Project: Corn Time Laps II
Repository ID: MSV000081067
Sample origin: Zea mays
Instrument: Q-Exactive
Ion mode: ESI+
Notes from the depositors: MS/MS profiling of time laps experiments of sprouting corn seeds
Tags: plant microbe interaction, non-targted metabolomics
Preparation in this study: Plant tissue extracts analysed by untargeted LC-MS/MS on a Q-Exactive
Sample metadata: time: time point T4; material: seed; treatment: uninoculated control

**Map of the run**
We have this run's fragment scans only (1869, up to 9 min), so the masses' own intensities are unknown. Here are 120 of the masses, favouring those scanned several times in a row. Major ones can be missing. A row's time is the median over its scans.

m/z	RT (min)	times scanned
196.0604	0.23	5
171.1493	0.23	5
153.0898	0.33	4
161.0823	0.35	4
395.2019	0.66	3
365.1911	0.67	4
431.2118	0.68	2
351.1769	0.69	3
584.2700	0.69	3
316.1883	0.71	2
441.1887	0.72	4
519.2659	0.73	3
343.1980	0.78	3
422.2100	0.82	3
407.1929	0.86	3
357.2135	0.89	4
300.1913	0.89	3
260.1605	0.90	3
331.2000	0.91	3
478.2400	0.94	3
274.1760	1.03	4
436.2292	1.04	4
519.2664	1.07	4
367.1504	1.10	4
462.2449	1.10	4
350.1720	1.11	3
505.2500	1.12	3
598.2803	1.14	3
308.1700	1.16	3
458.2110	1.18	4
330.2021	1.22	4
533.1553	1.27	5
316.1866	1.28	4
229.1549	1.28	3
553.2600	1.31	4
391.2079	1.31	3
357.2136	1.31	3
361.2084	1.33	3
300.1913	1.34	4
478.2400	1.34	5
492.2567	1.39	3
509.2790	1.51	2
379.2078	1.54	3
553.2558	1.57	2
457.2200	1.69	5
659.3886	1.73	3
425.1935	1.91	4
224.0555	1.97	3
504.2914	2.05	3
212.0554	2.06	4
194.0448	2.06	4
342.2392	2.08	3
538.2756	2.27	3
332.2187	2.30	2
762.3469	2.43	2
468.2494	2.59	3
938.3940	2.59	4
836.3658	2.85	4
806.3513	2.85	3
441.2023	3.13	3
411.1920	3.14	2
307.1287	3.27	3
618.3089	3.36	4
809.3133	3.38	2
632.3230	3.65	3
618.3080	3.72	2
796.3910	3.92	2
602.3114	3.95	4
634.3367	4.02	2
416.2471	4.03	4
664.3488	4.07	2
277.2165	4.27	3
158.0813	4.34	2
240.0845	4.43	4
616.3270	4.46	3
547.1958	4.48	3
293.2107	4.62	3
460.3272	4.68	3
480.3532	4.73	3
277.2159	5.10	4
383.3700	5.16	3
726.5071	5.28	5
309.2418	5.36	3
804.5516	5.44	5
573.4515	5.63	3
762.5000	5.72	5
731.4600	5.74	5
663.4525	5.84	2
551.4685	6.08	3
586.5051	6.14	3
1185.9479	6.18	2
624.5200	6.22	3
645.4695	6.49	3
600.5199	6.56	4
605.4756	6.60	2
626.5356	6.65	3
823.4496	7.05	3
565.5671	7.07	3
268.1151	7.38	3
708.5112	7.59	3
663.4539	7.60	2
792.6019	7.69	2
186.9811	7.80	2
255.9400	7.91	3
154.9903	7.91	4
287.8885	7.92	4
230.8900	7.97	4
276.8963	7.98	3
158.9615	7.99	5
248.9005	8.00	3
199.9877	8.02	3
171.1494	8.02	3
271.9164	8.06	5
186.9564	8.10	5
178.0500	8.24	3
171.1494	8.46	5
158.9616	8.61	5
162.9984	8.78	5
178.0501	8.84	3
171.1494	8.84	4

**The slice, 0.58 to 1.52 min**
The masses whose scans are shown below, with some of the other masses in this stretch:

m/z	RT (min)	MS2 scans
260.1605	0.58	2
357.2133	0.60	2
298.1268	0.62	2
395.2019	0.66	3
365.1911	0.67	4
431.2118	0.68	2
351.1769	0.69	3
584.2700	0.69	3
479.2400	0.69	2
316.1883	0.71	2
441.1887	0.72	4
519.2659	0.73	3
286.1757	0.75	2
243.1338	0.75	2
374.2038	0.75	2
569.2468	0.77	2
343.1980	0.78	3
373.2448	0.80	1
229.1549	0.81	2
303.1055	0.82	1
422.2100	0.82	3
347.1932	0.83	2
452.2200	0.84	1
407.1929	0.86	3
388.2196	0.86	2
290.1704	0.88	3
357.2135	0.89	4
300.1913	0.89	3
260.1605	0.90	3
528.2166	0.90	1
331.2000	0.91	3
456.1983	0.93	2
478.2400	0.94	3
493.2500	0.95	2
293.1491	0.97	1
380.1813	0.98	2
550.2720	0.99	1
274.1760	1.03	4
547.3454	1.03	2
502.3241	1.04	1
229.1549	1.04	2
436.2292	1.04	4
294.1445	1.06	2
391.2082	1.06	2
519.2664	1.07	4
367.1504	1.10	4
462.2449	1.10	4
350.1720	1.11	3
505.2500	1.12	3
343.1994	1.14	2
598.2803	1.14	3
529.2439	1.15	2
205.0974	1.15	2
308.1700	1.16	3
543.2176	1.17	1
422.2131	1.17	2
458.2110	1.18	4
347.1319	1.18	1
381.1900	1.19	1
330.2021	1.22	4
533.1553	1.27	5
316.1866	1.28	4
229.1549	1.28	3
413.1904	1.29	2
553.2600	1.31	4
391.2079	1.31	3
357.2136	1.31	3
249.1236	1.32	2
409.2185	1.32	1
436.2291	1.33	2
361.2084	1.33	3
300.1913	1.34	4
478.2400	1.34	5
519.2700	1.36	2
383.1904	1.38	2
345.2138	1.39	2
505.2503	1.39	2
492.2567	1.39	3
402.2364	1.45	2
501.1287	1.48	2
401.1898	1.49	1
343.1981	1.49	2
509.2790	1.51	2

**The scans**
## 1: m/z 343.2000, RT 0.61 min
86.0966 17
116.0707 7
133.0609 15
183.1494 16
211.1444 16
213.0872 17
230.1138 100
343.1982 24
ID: C15H27N4O5+; most likely C15H26N4O5 as [M+H]+. No structure assigned.
Assigned peaks: 343.1982: precursor; 230.1138: C9H16N3O4+; 213.0872: C9H13N2O4+; 211.1444: C11H19N2O2+; 183.1494: C10H19N2O+; 133.0609: C4H9N2O3+; 116.0707: C5H10NO2+; 86.0966: C5H12N+
Ranked candidates for C15H26N4O5 [M+H]+: Ile-Pro-Asn, CCC(C)C(N)C(=O)N1CCCC1C(=O)NC(CC(N)=O)C(=O)O (9%); Ile-Asn-Pro, CCC(C)C(N)C(=O)NC(CC(N)=O)C(=O)N1CCCC1C(=O)O (4%); Leu-Asn-Pro, CC(C)CC(N)C(=O)NC(CC(N)=O)C(=O)N1CCCC1C(=O)O (3%); not listed (84%)

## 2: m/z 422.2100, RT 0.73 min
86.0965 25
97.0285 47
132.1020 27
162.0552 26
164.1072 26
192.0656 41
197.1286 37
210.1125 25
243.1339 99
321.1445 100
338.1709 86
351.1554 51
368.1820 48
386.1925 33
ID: Fragments with one fitting formula: 86.0965 C5H12N+. Often a marker: 86.0965 (leucine or isoleucine immonium); isomers are possible. Tentative formulas, best first: C19H37NO5PS+ 0.08. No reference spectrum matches.

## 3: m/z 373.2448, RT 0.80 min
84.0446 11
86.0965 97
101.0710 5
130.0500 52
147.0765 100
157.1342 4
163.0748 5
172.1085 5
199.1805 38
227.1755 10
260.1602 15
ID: C17H33N4O5+; most likely C17H32N4O5 as [M+H]+. No structure assigned.
Assigned peaks: 260.1602: C11H22N3O4+; 227.1755: C12H23N2O2+; 199.1805: C11H23N2O+; 172.1085: C7H14N3O2+; 163.0748: C10H11O2+; 147.0765: C5H11N2O3+; 130.0500: C5H8NO3+; 101.0710: C4H9N2O+; 86.0965: C5H12N+; 84.0446: C4H6NO+
Ranked candidates for C17H32N4O5 [M+H]+: Leu-Leu-Gln, CC(C)CC(N)C(=O)NC(CC(C)C)C(=O)NC(CCC(N)=O)C(=O)O (12%); Ile-Ile-Gln, CCC(C)C(N)C(=O)NC(C(=O)NC(CCC(N)=O)C(=O)O)C(C)CC (9%); Leu-Ile-Gln, CCC(C)C(NC(=O)C(N)CC(C)C)C(=O)NC(CCC(N)=O)C(=O)O (8%); Ile-Leu-Gln, CCC(C)C(N)C(=O)NC(CC(C)C)C(=O)NC(CCC(N)=O)C(=O)O (7%); not listed (64%)

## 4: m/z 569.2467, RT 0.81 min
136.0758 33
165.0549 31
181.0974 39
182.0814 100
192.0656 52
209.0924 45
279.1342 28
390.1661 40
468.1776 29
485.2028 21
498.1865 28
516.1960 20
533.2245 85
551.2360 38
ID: C25H37N4O11+; most likely C25H36N4O11 as [M+H]+. No structure assigned.
Assigned peaks: 551.2360: C25H35N4O10+ (H2O lost); 533.2245: C25H33N4O9+ (2 H2O lost); 516.1960: C25H30N3O9+ (2 H2O + NH3 lost); 498.1865: C25H28N3O8+; 468.1776: C24H26N3O7+; 390.1661: C19H24N3O6+; 279.1342: C14H19N2O4+; 209.0924: C10H13N2O3+; 192.0656: C10H10NO3+; 182.0814: C9H12NO3+; 181.0974: C9H13N2O2+; 165.0549: C9H9O3+; 136.0758: C8H10NO+
Ranked candidates for C25H36N4O11 [M+H]+: NC(=O)CCC(NCC(=O)C(O)C(O)C(O)CO)C(=O)N1CCCC1C(=O)NC(Cc1ccc(O)cc1)C(=O)O (in silico) (11%); not listed (89%)

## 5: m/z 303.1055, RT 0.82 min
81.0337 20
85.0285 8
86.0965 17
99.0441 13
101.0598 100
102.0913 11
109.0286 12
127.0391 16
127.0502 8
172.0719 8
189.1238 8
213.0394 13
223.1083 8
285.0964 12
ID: Precursor loses H2O to 285.0964. Fragments with one fitting formula: 127.0502 C5H7N2O2+, 109.0286 C6H5O2+, 86.0965 C5H12N+, 85.0285 C4H5O2+, 81.0337 C5H5O+. Often a marker: 86.0965 (leucine or isoleucine immonium); isomers are possible. No confident formula. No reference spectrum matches.

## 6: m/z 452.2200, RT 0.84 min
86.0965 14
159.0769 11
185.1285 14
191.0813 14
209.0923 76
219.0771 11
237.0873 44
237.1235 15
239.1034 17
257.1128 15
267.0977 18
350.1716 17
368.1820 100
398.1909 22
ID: Fragments with one fitting formula: 86.0965 C5H12N+. No confident formula. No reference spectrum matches.

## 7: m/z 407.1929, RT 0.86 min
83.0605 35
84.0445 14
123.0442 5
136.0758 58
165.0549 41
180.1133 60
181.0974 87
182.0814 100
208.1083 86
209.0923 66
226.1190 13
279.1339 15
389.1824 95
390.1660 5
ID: Tentatively Gln-Pro-Tyr, NC(=O)CCC(N)C(=O)N1CCCC1C(=O)NC(Cc1ccc(O)cc1)C(=O)O or a related isomer (C19H26N4O6, [M+H]+).
Assigned peaks: 390.1660: C19H24N3O6+ (NH3 lost); 389.1824: C19H25N4O5+ (H2O lost); 279.1339: C14H19N2O4+; 226.1190: C10H16N3O3+; 209.0923: C10H13N2O3+; 208.1083: C10H14N3O2+; 182.0814: C9H12NO3+; 181.0974: C9H13N2O2+; 180.1133: C9H14N3O+; 165.0549: C9H9O3+; 136.0758: C8H10NO+; 123.0442: C7H7O2+; 84.0445: C4H6NO+; 83.0605: C4H7N2+

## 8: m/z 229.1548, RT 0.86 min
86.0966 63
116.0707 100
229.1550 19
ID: C11H21N2O3+; most likely C11H20N2O3 as [M+H]+. No structure assigned. Likely class: Carboxylic acids and derivatives.
Assigned peaks: 229.1550: precursor; 116.0707: C5H10NO2+; 86.0966: C5H12N+
Ranked candidates for C11H20N2O3 [M+H]+: H-Ile-Pro-OH, CCC(C)C(N)C(=O)N1CCCC1C(=O)O (29%); Leucylproline, CC(C)CC(N)C(=O)N1CCCC1C(=O)O (17%); not listed (54%)

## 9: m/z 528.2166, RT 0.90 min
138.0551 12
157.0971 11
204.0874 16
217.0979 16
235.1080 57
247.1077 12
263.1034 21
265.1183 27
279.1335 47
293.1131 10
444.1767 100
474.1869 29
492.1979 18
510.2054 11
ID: Ion formula probably C21H35N3NaO11+. This ion alone may not settle the call.
Assigned peaks: 510.2054: C21H33N3NaO10+ (H2O lost); 293.1131: C14H17N2O5+; 279.1335: C14H19N2O4+; 265.1183: C13H17N2O4+; 247.1077: C13H15N2O3+; 235.1080: C12H15N2O3+; 204.0874: C8H14NO5+; 157.0971: C7H13N2O2+; 138.0551: C7H8NO2+

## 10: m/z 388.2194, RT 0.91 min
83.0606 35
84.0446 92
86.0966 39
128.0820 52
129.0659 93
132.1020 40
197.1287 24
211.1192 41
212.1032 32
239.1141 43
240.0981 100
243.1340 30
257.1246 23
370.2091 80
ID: C16H30N5O6+; most likely C16H29N5O6 as [M+H]+. No structure assigned.
Assigned peaks: 370.2091: C16H28N5O5+ (H2O lost); 257.1246: C10H17N4O4+; 243.1340: C11H19N2O4+; 240.0981: C10H14N3O4+; 239.1141: C10H15N4O3+; 212.1032: C9H14N3O3+; 211.1192: C9H15N4O2+; 197.1287: C10H17N2O2+; 132.1020: C6H14NO2+; 129.0659: C5H9N2O2+; 128.0820: C5H10N3O+; 86.0966: C5H12N+; 84.0446: C4H6NO+; 83.0606: C4H7N2+
Ranked candidates for C16H29N5O6 [M+H]+: Gln-Gln-Leu, CC(C)CC(NC(=O)C(CCC(N)=O)NC(=O)C(N)CCC(N)=O)C(=O)O (28%); Gln-Gln-Ile, CCC(C)C(NC(=O)C(CCC(N)=O)NC(=O)C(N)CCC(N)=O)C(=O)O (15%); not listed (57%)

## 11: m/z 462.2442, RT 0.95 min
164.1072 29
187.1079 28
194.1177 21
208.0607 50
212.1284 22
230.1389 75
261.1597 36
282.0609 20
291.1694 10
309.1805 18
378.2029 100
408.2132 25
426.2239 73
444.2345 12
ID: C20H36N3O9+; most likely C20H35N3O9 as [M+H]+. No structure assigned. A better scan would help confirm this.
Assigned peaks: 444.2345: C20H34N3O8+ (H2O lost); 426.2239: C20H32N3O7+ (2 H2O lost); 408.2132: C20H30N3O6+ (3 H2O lost); 378.2029: C19H28N3O5+; 309.1805: C16H25N2O4+; 230.1389: C11H20NO4+; 212.1284: C11H18NO3+; 208.0607: C10H10NO4+; 194.1177: C11H16NO2+; 187.1079: C8H15N2O3+; 164.1072: C10H14NO+
Ranked candidates for C20H35N3O9 [M+H]+: CCC(C)C(NCC(=O)C(O)C(O)C(O)CO)C(=O)N1CCCC1C(=O)NC(C)C(=O)O (in silico) (7%); CC(C)CC(NCC(=O)C(O)C(O)C(O)CO)C(=O)N1CCCC1C(=O)NC(C)C(=O)O (in silico) (7%); not listed (86%)

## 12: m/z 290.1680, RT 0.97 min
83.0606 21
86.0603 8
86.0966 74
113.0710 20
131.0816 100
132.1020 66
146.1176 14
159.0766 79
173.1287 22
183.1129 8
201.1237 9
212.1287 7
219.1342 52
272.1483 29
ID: C12H24N3O5+; most likely C12H23N3O5 as [M+H]+. No structure assigned.
Assigned peaks: 219.1342: C9H19N2O4+ (C3H5NO lost); 212.1287: C11H18NO3+ (CH6N2O2 lost); 201.1237: C9H17N2O3+ (C3H7NO2 lost); 183.1129: C9H15N2O2+; 173.1287: C8H17N2O2+; 159.0766: C6H11N2O3+; 146.1176: C7H16NO2+; 132.1020: C6H14NO2+; 131.0816: C5H11N2O2+; 113.0710: C5H9N2O+; 86.0966: C5H12N+; 86.0603: C4H8NO+; 83.0606: C4H7N2+
Ranked candidates for C12H23N3O5 [M+H]+: Ser-Ala-Leu, CC(C)CC(NC(=O)C(C)NC(=O)C(N)CO)C(=O)O (13%); not listed (87%)

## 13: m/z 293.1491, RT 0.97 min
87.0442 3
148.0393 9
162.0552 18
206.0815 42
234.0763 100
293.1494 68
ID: Precursor loses C3H9N to 234.0763. Tentative formulas, best first: C15H21N2O4+ 0.89. Top candidate: [M+H]+ of C15H20N2O4. Under C15H21N2O4+: fragment formulas: 234.0763 C12H12NO4+, 206.0815 C11H12NO3+, 162.0552 C9H8NO2+, 148.0393 C8H6NO2+. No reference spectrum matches.

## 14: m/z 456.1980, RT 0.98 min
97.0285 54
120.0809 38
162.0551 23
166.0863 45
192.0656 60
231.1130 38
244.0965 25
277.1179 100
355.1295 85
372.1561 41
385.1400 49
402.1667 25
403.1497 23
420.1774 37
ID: Likely metal adduct ion.

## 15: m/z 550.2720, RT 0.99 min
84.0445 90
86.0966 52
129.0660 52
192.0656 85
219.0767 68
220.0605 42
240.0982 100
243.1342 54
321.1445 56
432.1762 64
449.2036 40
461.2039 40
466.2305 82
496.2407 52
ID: Ion formula probably C22H40N5O11+. A better scan would help confirm this.
Assigned peaks: 496.2407: C22H34N5O8+ (3 H2O lost); 432.1762: C21H26N3O7+; 243.1342: C11H19N2O4+; 240.0982: C10H14N3O4+; 220.0605: C11H10NO4+; 219.0767: C11H11N2O3+; 192.0656: C10H10NO3+; 129.0660: C5H9N2O2+; 86.0966: C5H12N+; 84.0445: C4H6NO+

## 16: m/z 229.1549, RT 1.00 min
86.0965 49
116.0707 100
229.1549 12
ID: Tentatively H-Ile-Pro-OH, CCC(C)C(N)C(=O)N1CCCC1C(=O)O or a related isomer (C11H20N2O3, [M+H]+).
Assigned peaks: 229.1549: precursor; 116.0707: C5H10NO2+; 86.0965: C5H12N+
Ranked candidates for C11H20N2O3 [M+H]+: H-Ile-Pro-OH, CCC(C)C(N)C(=O)N1CCCC1C(=O)O (47%); Leucylproline, CC(C)CC(N)C(=O)N1CCCC1C(=O)O (22%); not listed (31%)

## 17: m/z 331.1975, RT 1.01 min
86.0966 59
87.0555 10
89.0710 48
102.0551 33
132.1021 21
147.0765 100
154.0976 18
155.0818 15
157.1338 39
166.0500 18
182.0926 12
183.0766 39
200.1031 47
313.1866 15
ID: C14H27N4O5+; most likely C14H26N4O5 as [M+H]+. No structure assigned. A better scan would help confirm this.
Assigned peaks: 313.1866: C14H25N4O4+ (H2O lost); 200.1031: C8H14N3O3+; 183.0766: C8H11N2O3+; 182.0926: C8H12N3O2+; 166.0500: C8H8NO3+; 157.1338: C8H17N2O+; 155.0818: C7H11N2O2+; 154.0976: C7H12N3O+; 147.0765: C5H11N2O3+; 132.1021: C6H14NO2+; 102.0551: C4H8NO2+; 89.0710: C3H9N2O+; 87.0555: C3H7N2O+; 86.0966: C5H12N+

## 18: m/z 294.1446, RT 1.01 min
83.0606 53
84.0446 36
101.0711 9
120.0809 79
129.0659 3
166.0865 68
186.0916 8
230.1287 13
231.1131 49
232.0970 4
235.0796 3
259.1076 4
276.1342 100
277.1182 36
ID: Tentatively Gln-Phe, NC(=O)CCC(N)C(=O)NC(Cc1ccccc1)C(=O)O or a related isomer (C14H19N3O4, [M+H]+).
Assigned peaks: 277.1182: C14H17N2O4+ (NH3 lost); 276.1342: C14H18N3O3+ (H2O lost); 259.1076: C14H15N2O3+ (H2O + NH3 lost); 231.1131: C13H15N2O2+ (CH5NO2 lost); 230.1287: C13H16N3O+ (CH2O2 + H2O lost); 186.0916: C12H12NO+; 166.0865: C9H12NO2+; 120.0809: C8H10N+; 101.0711: C4H9N2O+; 84.0446: C4H6NO+; 83.0606: C4H7N2+

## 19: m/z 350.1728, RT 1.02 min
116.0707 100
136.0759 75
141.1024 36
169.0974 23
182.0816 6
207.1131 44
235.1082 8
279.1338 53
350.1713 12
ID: Likely Ala-Tyr-Pro, CC(N)C(=O)NC(Cc1ccc(O)cc1)C(=O)N1CCCC1C(=O)O or a close isomer (C17H23N3O5, [M+H]+).
Assigned peaks: 350.1713: precursor; 279.1338: C14H19N2O4+ (C3H5NO lost); 235.1082: C12H15N2O3+; 207.1131: C11H15N2O2+; 182.0816: C9H12NO3+; 169.0974: C8H13N2O2+; 141.1024: C7H13N2O+; 136.0759: C8H10NO+; 116.0707: C5H10NO2+

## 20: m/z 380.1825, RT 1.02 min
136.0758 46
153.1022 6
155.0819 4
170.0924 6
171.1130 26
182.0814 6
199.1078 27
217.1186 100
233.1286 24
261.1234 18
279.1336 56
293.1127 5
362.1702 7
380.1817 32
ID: Likely Tyr-Pro-Thr, CC(O)C(NC(=O)C1CCCN1C(=O)C(N)Cc1ccc(O)cc1)C(=O)O or a close isomer (C18H25N3O6, [M+H]+).
Assigned peaks: 380.1817: precursor; 362.1702: C18H24N3O5+ (H2O lost); 293.1127: C14H17N2O5+ (C4H9NO lost); 279.1336: C14H19N2O4+; 261.1234: C14H17N2O3+; 233.1286: C13H17N2O2+; 217.1186: C9H17N2O4+; 199.1078: C9H15N2O3+; 182.0814: C9H12NO3+; 171.1130: C8H15N2O2+; 170.0924: C7H12N3O2+; 155.0819: C7H11N2O2+; 153.1022: C8H13N2O+; 136.0758: C8H10NO+

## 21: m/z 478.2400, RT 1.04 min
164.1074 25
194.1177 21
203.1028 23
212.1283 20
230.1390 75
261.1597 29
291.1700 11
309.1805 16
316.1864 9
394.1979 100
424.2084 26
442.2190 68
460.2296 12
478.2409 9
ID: Precursor loses H2O to 460.2296, 2 H2O to 442.2190, 3 H2O to 424.2084. Fragments with one fitting formula: 164.1074 C10H14NO+. Tentative formulas, best first: C20H36N3O10+ 0.26. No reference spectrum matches.

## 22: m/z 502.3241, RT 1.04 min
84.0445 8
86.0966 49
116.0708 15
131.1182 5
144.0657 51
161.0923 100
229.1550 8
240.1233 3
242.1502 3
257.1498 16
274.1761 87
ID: Ion formula probably C23H44N5O7+.
Assigned peaks: 274.1761: C12H24N3O4+; 257.1498: C12H21N2O4+; 229.1550: C11H21N2O3+; 161.0923: C6H13N2O3+; 144.0657: C6H10NO3+; 131.1182: C6H15N2O+; 116.0708: C5H10NO2+; 86.0966: C5H12N+; 84.0445: C4H6NO+

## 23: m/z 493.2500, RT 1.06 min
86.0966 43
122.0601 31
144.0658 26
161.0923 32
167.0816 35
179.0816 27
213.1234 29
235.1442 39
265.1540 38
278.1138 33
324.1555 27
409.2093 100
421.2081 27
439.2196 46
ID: Ion formula probably C20H37N4O10+. A better scan would help confirm this.
Assigned peaks: 439.2196: C20H31N4O7+ (3 H2O lost); 324.1555: C17H24O6+•; 265.1540: C14H21N2O3+; 235.1442: C13H19N2O2+; 213.1234: C10H17N2O3+; 179.0816: C9H11N2O2+; 167.0816: C8H11N2O2+; 161.0923: C6H13N2O3+; 144.0658: C6H10NO3+; 122.0601: C7H8NO+; 86.0966: C5H12N+

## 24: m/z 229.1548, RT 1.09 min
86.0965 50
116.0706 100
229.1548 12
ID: C11H21N2O3+; most likely C11H20N2O3 as [M+H]+. No structure assigned.
Assigned peaks: 229.1548: precursor; 116.0706: C5H10NO2+; 86.0965: C5H12N+
Ranked candidates for C11H20N2O3 [M+H]+: H-Ile-Pro-OH, CCC(C)C(N)C(=O)N1CCCC1C(=O)O (29%); Leucylproline, CC(C)CC(N)C(=O)N1CCCC1C(=O)O (17%); not listed (54%)

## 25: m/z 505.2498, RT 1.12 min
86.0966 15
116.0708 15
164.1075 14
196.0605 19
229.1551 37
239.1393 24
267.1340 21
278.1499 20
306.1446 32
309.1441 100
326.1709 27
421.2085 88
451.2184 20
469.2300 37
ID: Ion formula probably C21H37N4O10+.
Assigned peaks: 469.2300: C21H33N4O8+ (2 H2O lost); 451.2184: C21H31N4O7+ (3 H2O lost); 326.1709: C15H24N3O5+; 309.1441: C15H21N2O5+; 306.1446: C17H22O5+•; 278.1499: C14H20N3O3+; 267.1340: C13H19N2O4+; 239.1393: C12H19N2O3+; 229.1551: C11H21N2O3+; 196.0605: C9H10NO4+; 164.1075: C10H14NO+; 116.0708: C5H10NO2+; 86.0966: C5H12N+

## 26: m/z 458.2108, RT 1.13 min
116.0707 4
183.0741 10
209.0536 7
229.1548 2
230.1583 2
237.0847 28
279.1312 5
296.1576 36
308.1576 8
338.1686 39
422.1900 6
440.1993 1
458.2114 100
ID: Ion formula probably C18H33N3NaO9+.
Assigned peaks: 458.2114: precursor; 338.1686: C14H25N3NaO5+; 308.1576: C13H23N3NaO4+; 296.1576: C12H23N3NaO4+; 279.1312: C12H20N2NaO4+; 237.0847: C9H14N2NaO4+; 229.1548: C11H21N2O3+; 209.0536: C7H10N2NaO4+; 183.0741: C6H12N2NaO3+; 116.0707: C5H10NO2+

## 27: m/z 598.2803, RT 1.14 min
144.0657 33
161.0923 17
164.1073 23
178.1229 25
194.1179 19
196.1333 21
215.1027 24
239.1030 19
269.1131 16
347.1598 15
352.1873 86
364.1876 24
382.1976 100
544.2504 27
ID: Precursor loses 3 H2O to 544.2504. Fragments with one fitting formula: 161.0923 C6H13N2O3+, 144.0657 C6H10NO3+. No confident formula. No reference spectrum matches.

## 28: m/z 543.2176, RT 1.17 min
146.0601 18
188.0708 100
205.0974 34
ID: Tentative formulas, best first: C24H35N2O12+ 0.26. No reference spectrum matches.

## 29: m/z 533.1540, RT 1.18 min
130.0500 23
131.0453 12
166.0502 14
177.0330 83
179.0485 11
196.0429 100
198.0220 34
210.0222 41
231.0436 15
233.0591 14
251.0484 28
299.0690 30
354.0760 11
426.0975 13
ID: C20H29N4O11S+; most likely C20H28N4O11S as [M+H]+. No structure assigned.
Assigned peaks: 426.0975: C17H20N3O8S+; 354.0760: C14H16N3O6S+; 299.0690: C12H15N2O5S+; 210.0222: C9H8NO3S+; 198.0220: C8H8NO3S+; 196.0429: C9H10NO2S+; 166.0502: C8H8NO3+; 131.0453: C4H7N2O3+; 130.0500: C5H8NO3+

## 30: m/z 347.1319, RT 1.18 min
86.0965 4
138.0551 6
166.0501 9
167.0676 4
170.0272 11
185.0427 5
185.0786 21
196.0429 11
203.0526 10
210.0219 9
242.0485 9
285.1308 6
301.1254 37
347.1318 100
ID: Precursor loses CH2O2 to 301.1254, C6H10O5 to 185.0786, C6H12O6 to 167.0676. Fragments with one fitting formula: 86.0965 C5H12N+. No confident formula. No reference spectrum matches.

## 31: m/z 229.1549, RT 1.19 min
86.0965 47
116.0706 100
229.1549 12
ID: C11H21N2O3+; most likely C11H20N2O3 as [M+H]+. No structure assigned.
Assigned peaks: 229.1549: precursor; 116.0706: C5H10NO2+; 86.0965: C5H12N+
Ranked candidates for C11H20N2O3 [M+H]+: H-Ile-Pro-OH, CCC(C)C(N)C(=O)N1CCCC1C(=O)O (29%); Leucylproline, CC(C)CC(N)C(=O)N1CCCC1C(=O)O (17%); not listed (54%)

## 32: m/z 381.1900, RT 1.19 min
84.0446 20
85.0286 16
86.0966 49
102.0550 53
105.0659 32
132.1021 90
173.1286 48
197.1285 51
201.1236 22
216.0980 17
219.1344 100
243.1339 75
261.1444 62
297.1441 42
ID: Fragments with one fitting formula: 105.0659 C3H9N2O2+, 102.0550 C4H8NO2+, 86.0966 C5H12N+, 85.0286 C4H5O2+, 84.0446 C4H6NO+. Often a marker: 86.0966 (leucine or isoleucine immonium), 84.0446 (glutamate or glutamine fragment); isomers are possible. No confident formula. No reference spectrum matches.

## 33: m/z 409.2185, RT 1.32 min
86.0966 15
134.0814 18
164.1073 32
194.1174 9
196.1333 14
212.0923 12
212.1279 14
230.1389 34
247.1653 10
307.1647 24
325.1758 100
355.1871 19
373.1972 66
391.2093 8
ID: Ion formula probably C17H33N2O9+. This ion alone may not settle the call.
Assigned peaks: 391.2093: C17H31N2O8+ (H2O lost); 373.1972: C17H29N2O7+ (2 H2O lost); 355.1871: C17H27N2O6+ (3 H2O lost); 325.1758: C16H25N2O5+; 307.1647: C16H23N2O4+; 247.1653: C11H23N2O4+; 230.1389: C11H20NO4+; 212.1279: C11H18NO3+; 212.0923: C10H14NO4+; 196.1333: C11H18NO2+; 194.1174: C11H16NO2+; 164.1073: C10H14NO+; 134.0814: C5H12NO3+; 86.0966: C5H12N+

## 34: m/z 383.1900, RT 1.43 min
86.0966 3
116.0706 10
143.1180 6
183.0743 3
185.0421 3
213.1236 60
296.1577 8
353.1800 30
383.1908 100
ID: C15H28N4NaO6+; most likely C15H28N4O6 as [M+Na]+. No structure assigned. This ion alone may not settle the call.
Assigned peaks: 383.1908: precursor; 353.1800: C14H26N4NaO5+ (CH2O lost); 296.1577: C12H23N3NaO4+ (C3H5NO2 lost); 213.1236: C10H17N2O3+; 185.0421: C6H10NaO5+; 183.0743: C6H12N2NaO3+; 143.1180: C7H15N2O+; 116.0706: C5H10NO2+; 86.0966: C5H12N+

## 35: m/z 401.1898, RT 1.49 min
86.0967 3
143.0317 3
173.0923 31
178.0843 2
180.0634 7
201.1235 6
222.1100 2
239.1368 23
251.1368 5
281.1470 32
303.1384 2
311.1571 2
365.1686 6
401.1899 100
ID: Precursor loses 2 H2O to 365.1686, C6H10O5 to 239.1368. Fragments with one fitting formula: 86.0967 C5H12N+. No confident formula. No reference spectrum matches.

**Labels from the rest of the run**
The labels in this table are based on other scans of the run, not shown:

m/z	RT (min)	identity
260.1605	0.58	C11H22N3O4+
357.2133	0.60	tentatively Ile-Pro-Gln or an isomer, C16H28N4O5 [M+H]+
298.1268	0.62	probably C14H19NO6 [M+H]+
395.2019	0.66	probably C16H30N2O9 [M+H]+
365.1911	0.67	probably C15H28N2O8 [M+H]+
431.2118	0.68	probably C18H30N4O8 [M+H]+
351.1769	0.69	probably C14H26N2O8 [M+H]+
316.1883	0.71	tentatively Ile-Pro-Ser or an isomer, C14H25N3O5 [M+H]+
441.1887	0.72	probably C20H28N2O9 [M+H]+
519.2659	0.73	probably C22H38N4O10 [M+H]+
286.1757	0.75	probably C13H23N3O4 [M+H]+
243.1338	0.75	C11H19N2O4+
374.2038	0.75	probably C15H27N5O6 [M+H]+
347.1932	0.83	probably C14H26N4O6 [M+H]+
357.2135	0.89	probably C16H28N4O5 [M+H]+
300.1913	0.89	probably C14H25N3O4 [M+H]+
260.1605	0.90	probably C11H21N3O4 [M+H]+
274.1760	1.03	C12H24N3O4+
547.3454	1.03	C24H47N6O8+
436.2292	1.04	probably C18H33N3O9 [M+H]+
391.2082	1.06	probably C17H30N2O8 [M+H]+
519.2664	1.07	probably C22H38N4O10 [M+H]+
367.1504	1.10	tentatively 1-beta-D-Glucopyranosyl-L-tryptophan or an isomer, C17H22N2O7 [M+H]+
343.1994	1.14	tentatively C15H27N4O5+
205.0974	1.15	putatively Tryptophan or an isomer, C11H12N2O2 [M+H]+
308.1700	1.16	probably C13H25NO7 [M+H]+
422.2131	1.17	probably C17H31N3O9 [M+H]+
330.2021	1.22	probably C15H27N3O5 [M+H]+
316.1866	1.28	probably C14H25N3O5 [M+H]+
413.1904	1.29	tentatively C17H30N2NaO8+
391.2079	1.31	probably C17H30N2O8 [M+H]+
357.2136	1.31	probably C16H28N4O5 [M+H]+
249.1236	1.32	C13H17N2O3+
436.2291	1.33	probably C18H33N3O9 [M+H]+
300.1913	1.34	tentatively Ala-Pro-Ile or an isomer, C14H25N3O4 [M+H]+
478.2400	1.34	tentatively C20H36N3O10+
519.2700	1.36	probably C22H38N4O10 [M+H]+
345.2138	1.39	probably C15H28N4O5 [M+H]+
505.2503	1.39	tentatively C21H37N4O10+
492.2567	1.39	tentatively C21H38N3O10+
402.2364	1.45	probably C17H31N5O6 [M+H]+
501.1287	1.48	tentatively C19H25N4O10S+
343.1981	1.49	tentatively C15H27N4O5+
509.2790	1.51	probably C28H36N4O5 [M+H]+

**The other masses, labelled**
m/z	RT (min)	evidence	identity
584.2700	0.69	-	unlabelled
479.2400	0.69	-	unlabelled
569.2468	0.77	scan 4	probably C25H36N4O11 [M+H]+
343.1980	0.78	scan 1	probably C15H26N4O5 [M+H]+
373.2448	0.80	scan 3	probably C17H32N4O5 [M+H]+
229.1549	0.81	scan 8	probably C11H20N2O3 [M+H]+
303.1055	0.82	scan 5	unlabelled
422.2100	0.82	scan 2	unlabelled
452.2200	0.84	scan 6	unlabelled
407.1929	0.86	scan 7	tentatively Gln-Pro-Tyr or an isomer, C19H26N4O6 [M+H]+
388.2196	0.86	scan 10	probably C16H29N5O6 [M+H]+
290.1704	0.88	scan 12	probably C12H23N3O5 [M+H]+
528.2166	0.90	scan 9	tentatively C21H35N3NaO11+
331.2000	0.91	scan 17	probably C14H26N4O5 [M+H]+
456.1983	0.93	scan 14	probably a metal adduct ion
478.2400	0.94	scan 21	unlabelled
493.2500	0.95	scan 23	tentatively C20H37N4O10+
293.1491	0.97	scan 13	unlabelled
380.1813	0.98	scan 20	likely Tyr-Pro-Thr or an isomer, C18H25N3O6 [M+H]+
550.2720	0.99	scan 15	tentatively C22H40N5O11+
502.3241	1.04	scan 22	tentatively C23H44N5O7+
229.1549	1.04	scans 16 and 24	tentatively H-Ile-Pro-OH or an isomer, C11H20N2O3 [M+H]+
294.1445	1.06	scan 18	tentatively Gln-Phe or an isomer, C14H19N3O4 [M+H]+
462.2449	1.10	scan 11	probably C20H35N3O9 [M+H]+
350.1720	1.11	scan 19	likely Ala-Tyr-Pro or an isomer, C17H23N3O5 [M+H]+
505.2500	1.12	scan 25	tentatively C21H37N4O10+
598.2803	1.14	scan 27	unlabelled
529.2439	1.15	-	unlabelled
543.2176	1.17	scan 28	unlabelled
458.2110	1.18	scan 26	tentatively C18H33N3NaO9+
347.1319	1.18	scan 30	unlabelled
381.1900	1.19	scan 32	unlabelled
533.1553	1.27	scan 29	probably C20H28N4O11S [M+H]+
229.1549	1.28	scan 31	probably C11H20N2O3 [M+H]+
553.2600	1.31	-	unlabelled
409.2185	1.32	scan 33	tentatively C17H33N2O9+
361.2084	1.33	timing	probably [M+H]+ of the molecule that gives 383.1904 (C15H28N4O6)
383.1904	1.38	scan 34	probably C15H28N4O6 [M+Na]+
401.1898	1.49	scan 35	unlabelled

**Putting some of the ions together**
- At 1.38 min, 2 masses probably come from one molecule, C15H28N4O6: 383.1904 [M+Na]+ and 361.2084 [M+H]+.